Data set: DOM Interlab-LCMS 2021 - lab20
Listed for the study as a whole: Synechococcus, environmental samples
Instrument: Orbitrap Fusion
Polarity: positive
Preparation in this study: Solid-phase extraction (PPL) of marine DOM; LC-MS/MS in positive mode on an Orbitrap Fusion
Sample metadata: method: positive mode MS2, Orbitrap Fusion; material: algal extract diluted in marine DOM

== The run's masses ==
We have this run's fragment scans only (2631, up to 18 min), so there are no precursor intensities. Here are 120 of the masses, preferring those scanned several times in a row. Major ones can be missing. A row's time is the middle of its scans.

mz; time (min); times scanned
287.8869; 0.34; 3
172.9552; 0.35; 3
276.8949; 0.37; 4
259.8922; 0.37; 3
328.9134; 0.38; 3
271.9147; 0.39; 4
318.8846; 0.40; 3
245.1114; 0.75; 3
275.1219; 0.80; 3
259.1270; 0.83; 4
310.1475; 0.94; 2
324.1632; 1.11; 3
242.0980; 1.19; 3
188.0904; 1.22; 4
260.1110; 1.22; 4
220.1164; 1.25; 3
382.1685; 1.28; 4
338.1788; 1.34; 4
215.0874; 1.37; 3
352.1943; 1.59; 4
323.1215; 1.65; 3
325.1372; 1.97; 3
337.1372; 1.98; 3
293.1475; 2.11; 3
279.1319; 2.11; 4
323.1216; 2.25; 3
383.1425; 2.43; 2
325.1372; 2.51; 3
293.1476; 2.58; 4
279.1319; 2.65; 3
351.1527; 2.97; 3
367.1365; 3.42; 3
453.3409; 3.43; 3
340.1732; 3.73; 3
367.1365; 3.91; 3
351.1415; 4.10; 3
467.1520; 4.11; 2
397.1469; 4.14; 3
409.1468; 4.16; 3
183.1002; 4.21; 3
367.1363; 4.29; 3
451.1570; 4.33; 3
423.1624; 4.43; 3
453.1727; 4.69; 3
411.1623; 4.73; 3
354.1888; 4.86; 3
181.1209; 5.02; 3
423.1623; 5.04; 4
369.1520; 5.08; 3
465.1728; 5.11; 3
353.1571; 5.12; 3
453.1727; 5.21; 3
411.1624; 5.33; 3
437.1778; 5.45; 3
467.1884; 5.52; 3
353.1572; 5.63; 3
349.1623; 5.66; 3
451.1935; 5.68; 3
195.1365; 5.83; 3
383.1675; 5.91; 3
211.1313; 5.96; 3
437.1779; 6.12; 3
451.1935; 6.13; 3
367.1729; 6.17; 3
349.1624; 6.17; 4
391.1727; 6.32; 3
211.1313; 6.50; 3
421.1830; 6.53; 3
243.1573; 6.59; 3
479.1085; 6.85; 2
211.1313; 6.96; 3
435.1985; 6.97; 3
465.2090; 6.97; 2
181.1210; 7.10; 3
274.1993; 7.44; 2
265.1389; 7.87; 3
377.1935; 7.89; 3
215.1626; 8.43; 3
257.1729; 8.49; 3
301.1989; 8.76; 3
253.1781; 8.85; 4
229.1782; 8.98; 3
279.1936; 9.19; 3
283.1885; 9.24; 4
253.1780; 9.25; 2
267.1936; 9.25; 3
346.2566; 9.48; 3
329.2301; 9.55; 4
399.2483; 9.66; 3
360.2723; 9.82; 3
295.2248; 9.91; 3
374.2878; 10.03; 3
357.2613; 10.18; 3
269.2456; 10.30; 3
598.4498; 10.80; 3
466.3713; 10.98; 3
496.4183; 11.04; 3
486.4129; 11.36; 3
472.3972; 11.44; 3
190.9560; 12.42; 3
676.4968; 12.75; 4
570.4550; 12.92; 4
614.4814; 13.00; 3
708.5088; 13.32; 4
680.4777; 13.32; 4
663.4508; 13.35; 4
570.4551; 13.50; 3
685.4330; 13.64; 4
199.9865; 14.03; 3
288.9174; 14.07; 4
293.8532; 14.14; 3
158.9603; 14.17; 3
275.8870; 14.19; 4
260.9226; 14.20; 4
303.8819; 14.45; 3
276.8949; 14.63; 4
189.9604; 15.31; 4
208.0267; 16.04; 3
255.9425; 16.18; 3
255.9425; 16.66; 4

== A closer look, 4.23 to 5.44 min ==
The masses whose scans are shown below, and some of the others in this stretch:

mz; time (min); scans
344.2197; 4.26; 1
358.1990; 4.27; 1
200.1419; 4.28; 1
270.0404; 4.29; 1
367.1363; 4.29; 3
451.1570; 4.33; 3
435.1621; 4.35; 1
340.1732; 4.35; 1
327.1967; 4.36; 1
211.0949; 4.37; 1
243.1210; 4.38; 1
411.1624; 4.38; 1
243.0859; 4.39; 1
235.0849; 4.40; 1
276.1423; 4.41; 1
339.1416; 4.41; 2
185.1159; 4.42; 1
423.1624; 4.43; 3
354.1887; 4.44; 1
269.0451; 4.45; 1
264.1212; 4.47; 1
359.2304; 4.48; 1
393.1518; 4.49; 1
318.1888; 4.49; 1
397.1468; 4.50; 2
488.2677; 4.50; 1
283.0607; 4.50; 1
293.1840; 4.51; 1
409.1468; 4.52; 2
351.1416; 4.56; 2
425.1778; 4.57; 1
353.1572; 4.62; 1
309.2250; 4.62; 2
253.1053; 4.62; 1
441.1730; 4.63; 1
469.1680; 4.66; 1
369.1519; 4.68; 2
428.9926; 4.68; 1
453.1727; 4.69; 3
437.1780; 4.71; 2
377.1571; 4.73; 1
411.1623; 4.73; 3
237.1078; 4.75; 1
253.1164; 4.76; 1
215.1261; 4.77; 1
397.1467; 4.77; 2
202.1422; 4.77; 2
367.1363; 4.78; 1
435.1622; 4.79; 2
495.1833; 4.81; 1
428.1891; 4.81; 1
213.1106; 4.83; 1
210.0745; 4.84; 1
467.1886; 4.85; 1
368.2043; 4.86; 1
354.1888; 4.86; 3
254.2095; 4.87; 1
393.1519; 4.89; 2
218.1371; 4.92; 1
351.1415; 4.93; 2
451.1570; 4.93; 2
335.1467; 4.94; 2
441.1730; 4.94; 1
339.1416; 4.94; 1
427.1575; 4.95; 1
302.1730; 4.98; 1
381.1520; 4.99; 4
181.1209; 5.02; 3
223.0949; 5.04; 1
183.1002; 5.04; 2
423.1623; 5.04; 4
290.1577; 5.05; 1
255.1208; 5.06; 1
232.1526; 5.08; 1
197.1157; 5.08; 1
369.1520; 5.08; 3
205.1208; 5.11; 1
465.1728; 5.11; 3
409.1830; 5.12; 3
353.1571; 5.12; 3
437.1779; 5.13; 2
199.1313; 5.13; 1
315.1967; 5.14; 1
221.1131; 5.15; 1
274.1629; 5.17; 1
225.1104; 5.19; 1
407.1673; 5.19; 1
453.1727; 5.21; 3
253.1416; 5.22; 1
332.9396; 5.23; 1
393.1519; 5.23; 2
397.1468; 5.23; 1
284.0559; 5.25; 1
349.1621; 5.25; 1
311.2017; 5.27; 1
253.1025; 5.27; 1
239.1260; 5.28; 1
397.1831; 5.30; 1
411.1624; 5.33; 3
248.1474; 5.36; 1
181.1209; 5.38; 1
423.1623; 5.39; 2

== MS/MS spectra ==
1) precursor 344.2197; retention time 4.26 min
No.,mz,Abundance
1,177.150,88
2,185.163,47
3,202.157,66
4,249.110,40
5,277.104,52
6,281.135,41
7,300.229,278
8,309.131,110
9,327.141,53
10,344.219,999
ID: Composition C21H30NO3+; not identified further.

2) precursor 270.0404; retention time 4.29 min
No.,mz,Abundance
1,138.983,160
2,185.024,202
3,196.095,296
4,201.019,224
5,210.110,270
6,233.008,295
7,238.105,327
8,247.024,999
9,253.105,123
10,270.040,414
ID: Formula: undetermined. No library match.

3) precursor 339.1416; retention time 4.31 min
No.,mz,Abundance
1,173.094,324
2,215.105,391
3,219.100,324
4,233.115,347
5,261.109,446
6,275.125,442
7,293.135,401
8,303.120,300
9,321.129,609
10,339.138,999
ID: Mass differences fit 2 H2O to 303.120, CH2O2 to 293.135, CH2O2 + H2O to 275.125. Formula: undetermined. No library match.

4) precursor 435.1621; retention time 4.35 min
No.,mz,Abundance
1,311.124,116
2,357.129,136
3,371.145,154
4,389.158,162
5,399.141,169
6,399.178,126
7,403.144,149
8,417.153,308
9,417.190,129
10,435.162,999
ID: Likely formula C22H26O9 ([M+H]+, ion C22H27O9+). (p = 0.90).
Peak formulas, by exact mass:
  m/z 311.124 C19H19O4+
  m/z 371.145 C21H23O6+
  m/z 389.158 C21H25O7+
  m/z 399.141 C22H23O7+
  m/z 435.162 precursor

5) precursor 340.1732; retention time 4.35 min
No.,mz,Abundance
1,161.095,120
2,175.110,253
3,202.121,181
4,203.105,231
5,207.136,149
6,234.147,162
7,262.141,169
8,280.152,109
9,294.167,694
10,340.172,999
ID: Likely formula C17H25NO6 ([M+H]+, ion C17H26NO6+). (p = 0.96).
Peak formulas, by exact mass:
  m/z 161.095 C11H13O+
  m/z 175.110 C12H15O+
  m/z 202.121 C13H16NO+
  m/z 203.105 C13H15O2+
  m/z 207.136 C13H19O2+
  m/z 234.147 C14H20NO2+
  m/z 262.141 C15H20NO3+
  m/z 280.152 C15H22NO4+
  m/z 294.167 C16H24NO4+
  m/z 340.172 precursor

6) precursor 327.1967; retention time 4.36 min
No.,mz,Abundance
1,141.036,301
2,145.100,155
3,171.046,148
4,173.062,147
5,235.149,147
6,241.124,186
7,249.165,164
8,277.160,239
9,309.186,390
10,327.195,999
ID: Best ion formula, uncertain: C18H31O3S+. (p = 0.72).
Peak formulas, by exact mass:
  m/z 141.036 C7H9OS+
  m/z 145.100 C11H13+
  m/z 171.046 C8H11O2S+
  m/z 173.062 C8H13O2S+
  m/z 235.149 C15H23S+
  m/z 241.124 C13H21O2S+
  m/z 249.165 C16H25S+
  m/z 277.160 C17H25OS+
  m/z 309.186 C18H29O2S+
  m/z 327.195 precursor

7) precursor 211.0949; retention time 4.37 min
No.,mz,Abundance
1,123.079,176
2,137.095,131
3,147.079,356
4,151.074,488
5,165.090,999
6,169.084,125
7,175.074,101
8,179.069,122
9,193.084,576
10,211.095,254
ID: Likely formula C11H14O4 ([M+H]+, ion C11H15O4+). (p = 0.84).
Peak formulas, by exact mass:
  m/z 123.079 C8H11O+
  m/z 137.095 C9H13O+
  m/z 147.079 C10H11O+
  m/z 151.074 C9H11O2+
  m/z 165.090 C10H13O2+
  m/z 169.084 C9H13O3+
  m/z 175.074 C11H11O2+
  m/z 179.069 C10H11O3+
  m/z 193.084 C11H13O3+
  m/z 211.095 precursor

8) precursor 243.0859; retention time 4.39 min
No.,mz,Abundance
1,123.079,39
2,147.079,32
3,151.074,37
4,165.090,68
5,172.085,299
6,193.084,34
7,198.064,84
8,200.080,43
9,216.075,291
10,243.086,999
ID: C12H10N4O2, [M+H]+: lumichrome or an isomer (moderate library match). Cc1cc2nc3nc(O)nc(O)c3nc2cc1C.
Peak formulas, by exact mass:
  m/z 172.085 C10H10N3+
  m/z 198.064 C11H8N3O+
  m/z 200.080 C11H10N3O+
  m/z 216.075 C11H10N3O2+
  m/z 243.086 precursor

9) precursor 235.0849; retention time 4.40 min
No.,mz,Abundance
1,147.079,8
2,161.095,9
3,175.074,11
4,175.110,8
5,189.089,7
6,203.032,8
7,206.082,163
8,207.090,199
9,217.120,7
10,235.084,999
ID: Likely formula C15H10N2O ([M+H]+, ion C15H11N2O+). (p = 0.98).
Peak formulas, by exact mass:
  m/z 206.082 C14H10N2+•
  m/z 207.090 C14H11N2+
  m/z 235.084 precursor

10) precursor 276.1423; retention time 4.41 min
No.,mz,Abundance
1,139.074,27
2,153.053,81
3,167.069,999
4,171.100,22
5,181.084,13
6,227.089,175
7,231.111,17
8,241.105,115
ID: Likely formula C12H18O6 ([M+NH4]+, ion C12H22NO6+). (p = 0.99).
Peak formulas, by exact mass:
  m/z 167.069 C9H11O3+
  m/z 227.089 C11H15O5+
  m/z 241.105 C12H17O5+

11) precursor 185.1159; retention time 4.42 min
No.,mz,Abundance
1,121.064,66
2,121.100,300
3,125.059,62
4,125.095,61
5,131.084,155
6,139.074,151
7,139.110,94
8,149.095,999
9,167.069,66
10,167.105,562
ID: Composition C10H17O3+; not identified further. (p = 1.00).
Peak formulas, by exact mass:
  m/z 121.064 C8H9O+
  m/z 121.100 C9H13+
  m/z 125.059 C7H9O2+
  m/z 125.095 C8H13O+
  m/z 131.084 C10H11+
  m/z 139.074 C8H11O2+
  m/z 139.110 C9H15O+
  m/z 149.095 C10H13O+
  m/z 167.105 C10H15O2+

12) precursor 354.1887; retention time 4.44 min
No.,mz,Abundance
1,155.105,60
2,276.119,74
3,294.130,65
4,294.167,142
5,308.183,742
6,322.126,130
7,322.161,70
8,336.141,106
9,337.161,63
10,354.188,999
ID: Composition C18H28NO6+; not identified further. (p = 0.98).
Peak formulas, by exact mass:
  m/z 155.105 C9H15O2+
  m/z 294.130 C15H20NO5+
  m/z 294.167 C16H24NO4+
  m/z 308.183 C17H26NO4+
  m/z 322.161 C17H24NO5+
  m/z 337.161 C18H25O6+
  m/z 354.188 precursor

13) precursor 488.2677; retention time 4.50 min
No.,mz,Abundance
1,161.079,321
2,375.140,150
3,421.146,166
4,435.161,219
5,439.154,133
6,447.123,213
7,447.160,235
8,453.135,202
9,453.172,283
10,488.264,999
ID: By mass alone: 161.079 C7H13O4+. Formula: undetermined. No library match.

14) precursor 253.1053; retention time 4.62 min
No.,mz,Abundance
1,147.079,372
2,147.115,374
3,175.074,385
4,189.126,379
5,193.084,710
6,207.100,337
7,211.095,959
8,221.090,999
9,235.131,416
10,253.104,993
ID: Composition C13H17O5+; not identified further. (p = 1.00).
Peak formulas, by exact mass:
  m/z 147.079 C10H11O+
  m/z 147.115 C11H15+
  m/z 175.074 C11H11O2+
  m/z 193.084 C11H13O3+
  m/z 207.100 C12H15O3+
  m/z 211.095 C11H15O4+
  m/z 253.104 precursor

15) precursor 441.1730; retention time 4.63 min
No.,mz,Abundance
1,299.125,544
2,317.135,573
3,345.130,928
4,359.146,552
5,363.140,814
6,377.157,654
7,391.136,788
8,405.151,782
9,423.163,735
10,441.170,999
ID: Likely formula C21H28O10 ([M+H]+, ion C21H29O10+). (p = 0.85).
Peak formulas, by exact mass:
  m/z 299.125 C18H19O4+
  m/z 317.135 C18H21O5+
  m/z 345.130 C19H21O6+
  m/z 359.146 C20H23O6+
  m/z 363.140 C19H23O7+
  m/z 377.157 C20H25O7+
  m/z 391.136 C20H23O8+
  m/z 405.151 C21H25O8+
  m/z 423.163 C21H27O9+
  m/z 441.170 precursor

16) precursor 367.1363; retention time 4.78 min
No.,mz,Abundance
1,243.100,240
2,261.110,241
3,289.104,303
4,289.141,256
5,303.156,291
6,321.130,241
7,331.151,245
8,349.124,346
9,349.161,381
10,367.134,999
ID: Likely formula C18H22O8 ([M+H]+, ion C18H23O8+). (p = 0.87).
Peak formulas, by exact mass:
  m/z 243.100 C15H15O3+
  m/z 261.110 C15H17O4+
  m/z 289.104 C16H17O5+
  m/z 289.141 C17H21O4+
  m/z 321.130 C17H21O6+
  m/z 349.124 C18H21O7+
  m/z 367.134 precursor

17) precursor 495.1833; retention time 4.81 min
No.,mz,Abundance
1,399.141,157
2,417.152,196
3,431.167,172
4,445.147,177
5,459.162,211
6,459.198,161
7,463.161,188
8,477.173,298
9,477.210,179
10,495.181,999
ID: Best ion formula, uncertain: C24H31O11+. (p = 0.87).
Peak formulas, by exact mass:
  m/z 399.141 C22H23O7+
  m/z 417.152 C22H25O8+
  m/z 431.167 C23H27O8+
  m/z 445.147 C23H25O9+
  m/z 459.162 C24H27O9+
  m/z 477.173 C24H29O10+
  m/z 495.181 precursor

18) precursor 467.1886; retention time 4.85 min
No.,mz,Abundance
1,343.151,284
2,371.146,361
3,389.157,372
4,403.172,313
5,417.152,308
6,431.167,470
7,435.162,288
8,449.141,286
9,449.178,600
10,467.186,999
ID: Composition C23H31O10+; not identified further. (p = 0.98).
Peak formulas, by exact mass:
  m/z 343.151 C20H23O5+
  m/z 371.146 C21H23O6+
  m/z 389.157 C21H25O7+
  m/z 403.172 C22H27O7+
  m/z 417.152 C22H25O8+
  m/z 431.167 C23H27O8+
  m/z 435.162 C22H27O9+
  m/z 449.178 C23H29O9+
  m/z 467.186 precursor

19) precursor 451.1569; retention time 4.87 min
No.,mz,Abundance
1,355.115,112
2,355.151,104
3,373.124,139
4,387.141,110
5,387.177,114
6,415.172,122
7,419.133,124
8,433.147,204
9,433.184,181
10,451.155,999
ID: Composition C22H27O10+; not identified further. (p = 1.00).
Peak formulas, by exact mass:
  m/z 355.115 C20H19O6+
  m/z 355.151 C21H23O5+
  m/z 373.124 C20H21O7+
  m/z 387.141 C21H23O7+
  m/z 433.147 C22H25O9+
  m/z 451.155 precursor

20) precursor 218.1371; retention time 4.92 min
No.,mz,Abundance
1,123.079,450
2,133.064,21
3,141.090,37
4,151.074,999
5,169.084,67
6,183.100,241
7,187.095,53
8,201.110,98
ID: Composition C10H20NO4+; not identified further. (p = 1.00).
Peak formulas, by exact mass:
  m/z 123.079 C8H11O+
  m/z 151.074 C9H11O2+
  m/z 169.084 C9H13O3+
  m/z 183.100 C10H15O3+
  m/z 187.095 C9H15O4+
  m/z 201.110 C10H17O4+

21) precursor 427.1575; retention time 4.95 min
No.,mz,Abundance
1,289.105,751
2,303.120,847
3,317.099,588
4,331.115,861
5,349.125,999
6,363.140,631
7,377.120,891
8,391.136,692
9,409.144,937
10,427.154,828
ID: Likely formula C20H26O10 ([M+H]+, ion C20H27O10+). (p = 0.96).
Peak formulas, by exact mass:
  m/z 289.105 C16H17O5+
  m/z 303.120 C17H19O5+
  m/z 317.099 C17H17O6+
  m/z 331.115 C18H19O6+
  m/z 349.125 C18H21O7+
  m/z 363.140 C19H23O7+
  m/z 377.120 C19H21O8+
  m/z 391.136 C20H23O8+
  m/z 409.144 C20H25O9+
  m/z 427.154 precursor

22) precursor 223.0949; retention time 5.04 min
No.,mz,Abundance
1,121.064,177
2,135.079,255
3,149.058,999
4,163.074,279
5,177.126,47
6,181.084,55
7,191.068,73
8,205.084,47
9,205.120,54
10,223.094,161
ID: Composition C12H15O4+; not identified further. (p = 1.00).
Peak formulas, by exact mass:
  m/z 121.064 C8H9O+
  m/z 135.079 C9H11O+
  m/z 149.058 C9H9O2+
  m/z 163.074 C10H11O2+
  m/z 181.084 C10H13O3+
  m/z 191.068 C11H11O3+
  m/z 205.084 C12H13O3+
  m/z 223.094 precursor

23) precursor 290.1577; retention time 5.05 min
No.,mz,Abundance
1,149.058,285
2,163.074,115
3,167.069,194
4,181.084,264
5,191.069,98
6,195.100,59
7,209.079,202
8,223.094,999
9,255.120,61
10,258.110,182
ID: Likely formula C13H20O6 ([M+NH4]+, ion C13H24NO6+). (p = 0.99).
Peak formulas, by exact mass:
  m/z 149.058 C9H9O2+
  m/z 163.074 C10H11O2+
  m/z 181.084 C10H13O3+
  m/z 191.069 C11H11O3+
  m/z 195.100 C11H15O3+
  m/z 209.079 C11H13O4+
  m/z 223.094 C12H15O4+
  m/z 255.120 C13H19O5+

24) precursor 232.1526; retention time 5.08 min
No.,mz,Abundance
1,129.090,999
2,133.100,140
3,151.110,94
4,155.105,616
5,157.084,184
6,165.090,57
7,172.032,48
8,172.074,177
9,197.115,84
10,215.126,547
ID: Composition C11H22NO4+; not identified further. (p = 1.00).
Peak formulas, by exact mass:
  m/z 129.090 C7H13O2+
  m/z 133.100 C10H13+
  m/z 151.110 C10H15O+
  m/z 155.105 C9H15O2+
  m/z 157.084 C8H13O3+
  m/z 165.090 C10H13O2+
  m/z 197.115 C11H17O3+
  m/z 215.126 C11H19O4+

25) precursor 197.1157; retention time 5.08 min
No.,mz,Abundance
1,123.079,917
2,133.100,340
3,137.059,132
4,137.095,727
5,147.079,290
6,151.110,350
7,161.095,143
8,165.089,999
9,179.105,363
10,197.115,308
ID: Composition C11H17O3+; not identified further. (p = 0.99).
Peak formulas, by exact mass:
  m/z 123.079 C8H11O+
  m/z 133.100 C10H13+
  m/z 137.059 C8H9O2+
  m/z 137.095 C9H13O+
  m/z 147.079 C10H11O+
  m/z 151.110 C10H15O+
  m/z 161.095 C11H13O+
  m/z 165.089 C10H13O2+
  m/z 179.105 C11H15O2+
  m/z 197.115 precursor

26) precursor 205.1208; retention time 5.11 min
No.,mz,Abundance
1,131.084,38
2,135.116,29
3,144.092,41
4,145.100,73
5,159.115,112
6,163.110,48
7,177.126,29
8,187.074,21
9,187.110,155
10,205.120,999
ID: Composition C13H17O2+; not identified further. (p = 1.00).
Peak formulas, by exact mass:
  m/z 131.084 C10H11+
  m/z 135.116 C10H15+
  m/z 144.092 C11H12+•
  m/z 145.100 C11H13+
  m/z 159.115 C12H15+
  m/z 163.110 C11H15O+
  m/z 177.126 C12H17O+
  m/z 187.110 C13H15O+
  m/z 205.120 precursor

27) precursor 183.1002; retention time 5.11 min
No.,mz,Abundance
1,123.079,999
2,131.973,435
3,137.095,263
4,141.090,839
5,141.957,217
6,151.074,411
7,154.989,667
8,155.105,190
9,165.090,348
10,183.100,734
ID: Composition C10H15O3+; not identified further. (p = 1.00).
Peak formulas, by exact mass:
  m/z 123.079 C8H11O+
  m/z 137.095 C9H13O+
  m/z 141.090 C8H13O2+
  m/z 151.074 C9H11O2+
  m/z 155.105 C9H15O2+
  m/z 165.090 C10H13O2+
  m/z 183.100 precursor

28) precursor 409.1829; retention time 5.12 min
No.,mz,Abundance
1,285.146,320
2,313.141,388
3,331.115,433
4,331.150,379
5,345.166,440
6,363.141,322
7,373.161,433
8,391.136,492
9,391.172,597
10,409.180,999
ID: Likely formula C21H28O8 ([M+H]+, ion C21H29O8+). (p = 0.91).
Peak formulas, by exact mass:
  m/z 285.146 C18H21O3+
  m/z 313.141 C19H21O4+
  m/z 331.115 C18H19O6+
  m/z 331.150 C19H23O5+
  m/z 345.166 C20H25O5+
  m/z 363.141 C19H23O7+
  m/z 373.161 C21H25O6+
  m/z 391.172 C21H27O7+
  m/z 409.180 precursor

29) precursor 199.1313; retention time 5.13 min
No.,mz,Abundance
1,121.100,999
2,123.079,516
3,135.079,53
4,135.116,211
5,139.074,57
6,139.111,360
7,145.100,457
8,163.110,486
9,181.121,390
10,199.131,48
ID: Composition C11H19O3+; not identified further. (p = 1.00).
Peak formulas, by exact mass:
  m/z 121.100 C9H13+
  m/z 123.079 C8H11O+
  m/z 135.079 C9H11O+
  m/z 135.116 C10H15+
  m/z 139.074 C8H11O2+
  m/z 139.111 C9H15O+
  m/z 145.100 C11H13+
  m/z 163.110 C11H15O+
  m/z 181.121 C11H17O2+
  m/z 199.131 precursor

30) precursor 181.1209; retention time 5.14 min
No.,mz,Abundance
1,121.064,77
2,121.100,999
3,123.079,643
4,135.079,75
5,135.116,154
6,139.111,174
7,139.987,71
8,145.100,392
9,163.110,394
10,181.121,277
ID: Composition C11H17O2+; not identified further. (p = 1.00).
Peak formulas, by exact mass:
  m/z 121.064 C8H9O+
  m/z 121.100 C9H13+
  m/z 123.079 C8H11O+
  m/z 135.079 C9H11O+
  m/z 135.116 C10H15+
  m/z 139.111 C9H15O+
  m/z 145.100 C11H13+
  m/z 163.110 C11H15O+
  m/z 181.121 precursor

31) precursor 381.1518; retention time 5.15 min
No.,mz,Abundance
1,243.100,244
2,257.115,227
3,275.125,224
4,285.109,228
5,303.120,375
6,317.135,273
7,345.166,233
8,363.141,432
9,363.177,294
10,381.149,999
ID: Likely formula C19H24O8 ([M+H]+, ion C19H25O8+). (p = 0.90).
Peak formulas, by exact mass:
  m/z 243.100 C15H15O3+
  m/z 257.115 C16H17O3+
  m/z 275.125 C16H19O4+
  m/z 285.109 C17H17O4+
  m/z 303.120 C17H19O5+
  m/z 317.135 C18H21O5+
  m/z 363.141 C19H23O7+
  m/z 381.149 precursor

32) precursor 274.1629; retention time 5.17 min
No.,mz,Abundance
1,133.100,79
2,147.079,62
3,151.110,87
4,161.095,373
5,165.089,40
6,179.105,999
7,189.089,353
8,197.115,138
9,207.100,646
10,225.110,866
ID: Composition C13H24NO5+; not identified further. (p = 1.00).
Peak formulas, by exact mass:
  m/z 133.100 C10H13+
  m/z 147.079 C10H11O+
  m/z 151.110 C10H15O+
  m/z 161.095 C11H13O+
  m/z 165.089 C10H13O2+
  m/z 179.105 C11H15O2+
  m/z 189.089 C12H13O2+
  m/z 197.115 C11H17O3+
  m/z 207.100 C12H15O3+
  m/z 225.110 C12H17O4+

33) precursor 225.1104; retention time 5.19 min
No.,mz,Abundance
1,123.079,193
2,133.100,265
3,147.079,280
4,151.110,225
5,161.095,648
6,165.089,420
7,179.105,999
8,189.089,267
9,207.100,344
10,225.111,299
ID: Composition C12H17O4+; not identified further. (p = 1.00).
Peak formulas, by exact mass:
  m/z 123.079 C8H11O+
  m/z 133.100 C10H13+
  m/z 147.079 C10H11O+
  m/z 151.110 C10H15O+
  m/z 161.095 C11H13O+
  m/z 165.089 C10H13O2+
  m/z 179.105 C11H15O2+
  m/z 189.089 C12H13O2+
  m/z 207.100 C12H15O3+
  m/z 225.111 precursor

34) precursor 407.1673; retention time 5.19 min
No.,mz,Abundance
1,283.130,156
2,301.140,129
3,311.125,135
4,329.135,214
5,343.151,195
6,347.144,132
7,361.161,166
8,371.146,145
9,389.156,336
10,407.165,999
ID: Best ion formula, uncertain: C21H27O8+. (p = 0.88).
Peak formulas, by exact mass:
  m/z 283.130 C18H19O3+
  m/z 301.140 C18H21O4+
  m/z 311.125 C19H19O4+
  m/z 329.135 C19H21O5+
  m/z 343.151 C20H23O5+
  m/z 361.161 C20H25O6+
  m/z 371.146 C21H23O6+
  m/z 389.156 C21H25O7+
  m/z 407.165 precursor

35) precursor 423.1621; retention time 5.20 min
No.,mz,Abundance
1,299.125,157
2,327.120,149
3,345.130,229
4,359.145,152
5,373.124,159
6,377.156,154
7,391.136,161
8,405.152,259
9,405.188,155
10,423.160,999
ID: Likely formula C21H26O9 ([M+H]+, ion C21H27O9+). (p = 0.87).
Peak formulas, by exact mass:
  m/z 299.125 C18H19O4+
  m/z 327.120 C19H19O5+
  m/z 345.130 C19H21O6+
  m/z 359.145 C20H23O6+
  m/z 373.124 C20H21O7+
  m/z 377.156 C20H25O7+
  m/z 391.136 C20H23O8+
  m/z 405.152 C21H25O8+
  m/z 423.160 precursor

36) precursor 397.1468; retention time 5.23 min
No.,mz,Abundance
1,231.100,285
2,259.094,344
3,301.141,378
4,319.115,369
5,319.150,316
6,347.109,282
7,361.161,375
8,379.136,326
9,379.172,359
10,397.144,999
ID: Reads as calcium adduct ion (CaC16H30O7Na+). (p = 0.66)

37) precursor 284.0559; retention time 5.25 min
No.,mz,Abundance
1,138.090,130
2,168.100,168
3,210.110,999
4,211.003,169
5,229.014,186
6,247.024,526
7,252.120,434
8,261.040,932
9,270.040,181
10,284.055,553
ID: By mass alone: 138.090 C8H12NO+. Formula: undetermined. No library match.

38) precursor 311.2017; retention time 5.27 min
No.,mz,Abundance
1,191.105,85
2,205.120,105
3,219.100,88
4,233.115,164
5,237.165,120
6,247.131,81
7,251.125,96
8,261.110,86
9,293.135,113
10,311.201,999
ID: Formula: undetermined. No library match.

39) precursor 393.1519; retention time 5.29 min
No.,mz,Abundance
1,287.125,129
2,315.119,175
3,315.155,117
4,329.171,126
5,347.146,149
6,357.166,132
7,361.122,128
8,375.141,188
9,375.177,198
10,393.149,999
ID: Composition C20H25O8+; not identified further. (p = 0.95).
Peak formulas, by exact mass:
  m/z 287.125 C17H19O4+
  m/z 315.119 C18H19O5+
  m/z 315.155 C19H23O4+
  m/z 347.146 C19H23O6+
  m/z 375.141 C20H23O7+
  m/z 393.149 precursor

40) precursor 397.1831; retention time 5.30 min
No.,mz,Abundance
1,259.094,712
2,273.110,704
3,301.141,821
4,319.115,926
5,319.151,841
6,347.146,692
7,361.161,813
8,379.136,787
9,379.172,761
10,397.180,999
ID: Likely formula C20H28O8 ([M+H]+, ion C20H29O8+). (p = 0.92).
Peak formulas, by exact mass:
  m/z 301.141 C18H21O4+
  m/z 319.115 C17H19O6+
  m/z 319.151 C18H23O5+
  m/z 347.146 C19H23O6+
  m/z 361.161 C20H25O6+
  m/z 379.172 C20H27O7+
  m/z 397.180 precursor

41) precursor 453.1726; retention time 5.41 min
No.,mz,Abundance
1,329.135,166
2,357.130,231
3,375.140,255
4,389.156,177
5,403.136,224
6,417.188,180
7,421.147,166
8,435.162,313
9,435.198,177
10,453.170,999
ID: Likely formula C22H28O10 ([M+H]+, ion C22H29O10+). (p = 0.85).
Peak formulas, by exact mass:
  m/z 329.135 C19H21O5+
  m/z 357.130 C20H21O6+
  m/z 375.140 C20H23O7+
  m/z 389.156 C21H25O7+
  m/z 403.136 C21H23O8+
  m/z 421.147 C21H25O9+
  m/z 435.162 C22H27O9+
  m/z 453.170 precursor

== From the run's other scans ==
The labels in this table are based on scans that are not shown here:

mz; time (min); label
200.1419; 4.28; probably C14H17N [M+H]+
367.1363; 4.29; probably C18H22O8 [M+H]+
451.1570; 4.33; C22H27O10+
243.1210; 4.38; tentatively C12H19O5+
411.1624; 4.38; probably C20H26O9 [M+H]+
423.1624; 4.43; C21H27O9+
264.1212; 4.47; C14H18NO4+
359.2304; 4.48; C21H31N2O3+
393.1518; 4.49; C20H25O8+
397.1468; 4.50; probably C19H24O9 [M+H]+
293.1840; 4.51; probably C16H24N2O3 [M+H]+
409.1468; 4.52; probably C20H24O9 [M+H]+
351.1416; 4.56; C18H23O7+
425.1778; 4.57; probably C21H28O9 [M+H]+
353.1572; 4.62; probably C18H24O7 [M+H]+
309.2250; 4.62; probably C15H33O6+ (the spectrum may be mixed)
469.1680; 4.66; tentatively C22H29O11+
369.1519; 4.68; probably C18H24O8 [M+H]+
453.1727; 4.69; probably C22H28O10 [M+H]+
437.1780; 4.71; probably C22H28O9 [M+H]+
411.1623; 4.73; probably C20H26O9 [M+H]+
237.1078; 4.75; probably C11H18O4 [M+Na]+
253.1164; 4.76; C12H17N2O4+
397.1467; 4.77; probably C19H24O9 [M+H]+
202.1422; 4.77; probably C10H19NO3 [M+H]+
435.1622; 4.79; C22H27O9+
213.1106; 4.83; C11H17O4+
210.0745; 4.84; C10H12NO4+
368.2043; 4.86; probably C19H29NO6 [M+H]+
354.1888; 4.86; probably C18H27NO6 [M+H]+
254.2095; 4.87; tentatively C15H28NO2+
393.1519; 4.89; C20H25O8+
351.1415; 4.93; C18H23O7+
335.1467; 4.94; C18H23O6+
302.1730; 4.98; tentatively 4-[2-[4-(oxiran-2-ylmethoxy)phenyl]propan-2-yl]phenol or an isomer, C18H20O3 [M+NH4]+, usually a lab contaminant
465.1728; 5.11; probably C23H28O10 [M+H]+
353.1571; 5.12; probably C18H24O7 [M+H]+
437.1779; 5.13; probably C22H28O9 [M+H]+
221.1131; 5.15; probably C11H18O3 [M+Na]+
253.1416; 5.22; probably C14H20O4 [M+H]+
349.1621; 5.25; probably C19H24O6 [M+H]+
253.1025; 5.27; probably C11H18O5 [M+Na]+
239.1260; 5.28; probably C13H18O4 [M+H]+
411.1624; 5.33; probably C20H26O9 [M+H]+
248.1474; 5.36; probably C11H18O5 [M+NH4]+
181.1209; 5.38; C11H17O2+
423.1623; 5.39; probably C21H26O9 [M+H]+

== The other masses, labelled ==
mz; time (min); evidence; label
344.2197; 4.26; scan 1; probably C21H30NO3+
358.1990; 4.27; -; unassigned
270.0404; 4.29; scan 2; unassigned
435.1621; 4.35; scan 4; probably C22H26O9 [M+H]+
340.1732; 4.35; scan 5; probably C17H25NO6 [M+H]+
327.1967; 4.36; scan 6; tentatively C18H31O3S+
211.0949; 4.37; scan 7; probably C11H14O4 [M+H]+
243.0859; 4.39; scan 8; tentatively lumichrome or an isomer, C12H10N4O2 [M+H]+
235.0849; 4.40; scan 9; probably C15H10N2O [M+H]+
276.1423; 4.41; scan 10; probably C12H18O6 [M+NH4]+
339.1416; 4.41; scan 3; unassigned
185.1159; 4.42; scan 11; C10H17O3+
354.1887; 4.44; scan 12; C18H28NO6+
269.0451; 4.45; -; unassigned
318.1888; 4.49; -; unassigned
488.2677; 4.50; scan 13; unassigned
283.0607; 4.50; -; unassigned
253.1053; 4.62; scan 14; C13H17O5+
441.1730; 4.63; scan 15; probably C21H28O10 [M+H]+
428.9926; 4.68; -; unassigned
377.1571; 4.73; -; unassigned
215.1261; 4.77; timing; probably [M+H]+ of the molecule that gives 237.1078 (C11H18O4)
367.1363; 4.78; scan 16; probably C18H22O8 [M+H]+
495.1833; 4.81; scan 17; tentatively C24H31O11+
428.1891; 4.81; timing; probably [M+NH4]+ of the molecule that gives 411.1623 (C20H26O9)
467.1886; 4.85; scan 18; C23H31O10+
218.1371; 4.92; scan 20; C10H20NO4+
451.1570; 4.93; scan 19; C22H27O10+
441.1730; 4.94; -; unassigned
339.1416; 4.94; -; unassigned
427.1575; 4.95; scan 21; probably C20H26O10 [M+H]+
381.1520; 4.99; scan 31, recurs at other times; probably C19H24O8 [M+H]+ (perhaps background, or a peak's tail)
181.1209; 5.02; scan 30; C11H17O2+
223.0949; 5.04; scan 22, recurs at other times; C12H15O4+ (perhaps background, or a peak's tail)
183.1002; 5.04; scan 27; C10H15O3+
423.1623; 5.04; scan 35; probably C21H26O9 [M+H]+
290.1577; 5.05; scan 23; probably C13H20O6 [M+NH4]+
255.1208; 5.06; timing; probably [M+H-H2O]+ of the molecule that gives 290.1577 (C13H20O6)
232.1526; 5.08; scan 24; C11H22NO4+
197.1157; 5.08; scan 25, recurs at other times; C11H17O3+ (perhaps background, or a peak's tail)
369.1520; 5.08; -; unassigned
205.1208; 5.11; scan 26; C13H17O2+
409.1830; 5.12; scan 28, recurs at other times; probably C21H28O8 [M+H]+ (perhaps background, or a peak's tail)
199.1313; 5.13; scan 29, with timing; probably [M+H]+ of the molecule that gives 221.1131 (C11H18O3)
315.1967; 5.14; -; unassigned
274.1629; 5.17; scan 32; C13H24NO5+
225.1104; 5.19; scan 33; C12H17O4+
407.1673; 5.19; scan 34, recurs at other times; tentatively C21H27O8+ (perhaps background, or a peak's tail)
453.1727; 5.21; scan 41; probably C22H28O10 [M+H]+
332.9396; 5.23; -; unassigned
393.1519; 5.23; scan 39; C20H25O8+
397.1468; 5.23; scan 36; probably a calcium adduct ion
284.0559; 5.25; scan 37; unassigned
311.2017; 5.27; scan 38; unassigned
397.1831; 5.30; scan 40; probably C20H28O8 [M+H]+

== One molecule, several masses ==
- At 4.73 min, 2 masses probably come from one molecule, C20H26O9: 411.1623 [M+H]+ and 428.1891 [M+NH4]+.
- At 4.75 min, 2 masses probably come from one molecule, C11H18O4: 237.1078 [M+Na]+ and 215.1261 [M+H]+.
- At 5.05 min, 2 masses probably come from one molecule, C13H20O6: 290.1577 [M+NH4]+ and 255.1208 [M+H-H2O]+.
- At 5.15 min, 2 masses probably come from one molecule, C11H18O3: 221.1131 [M+Na]+ and 199.1313 [M+H]+.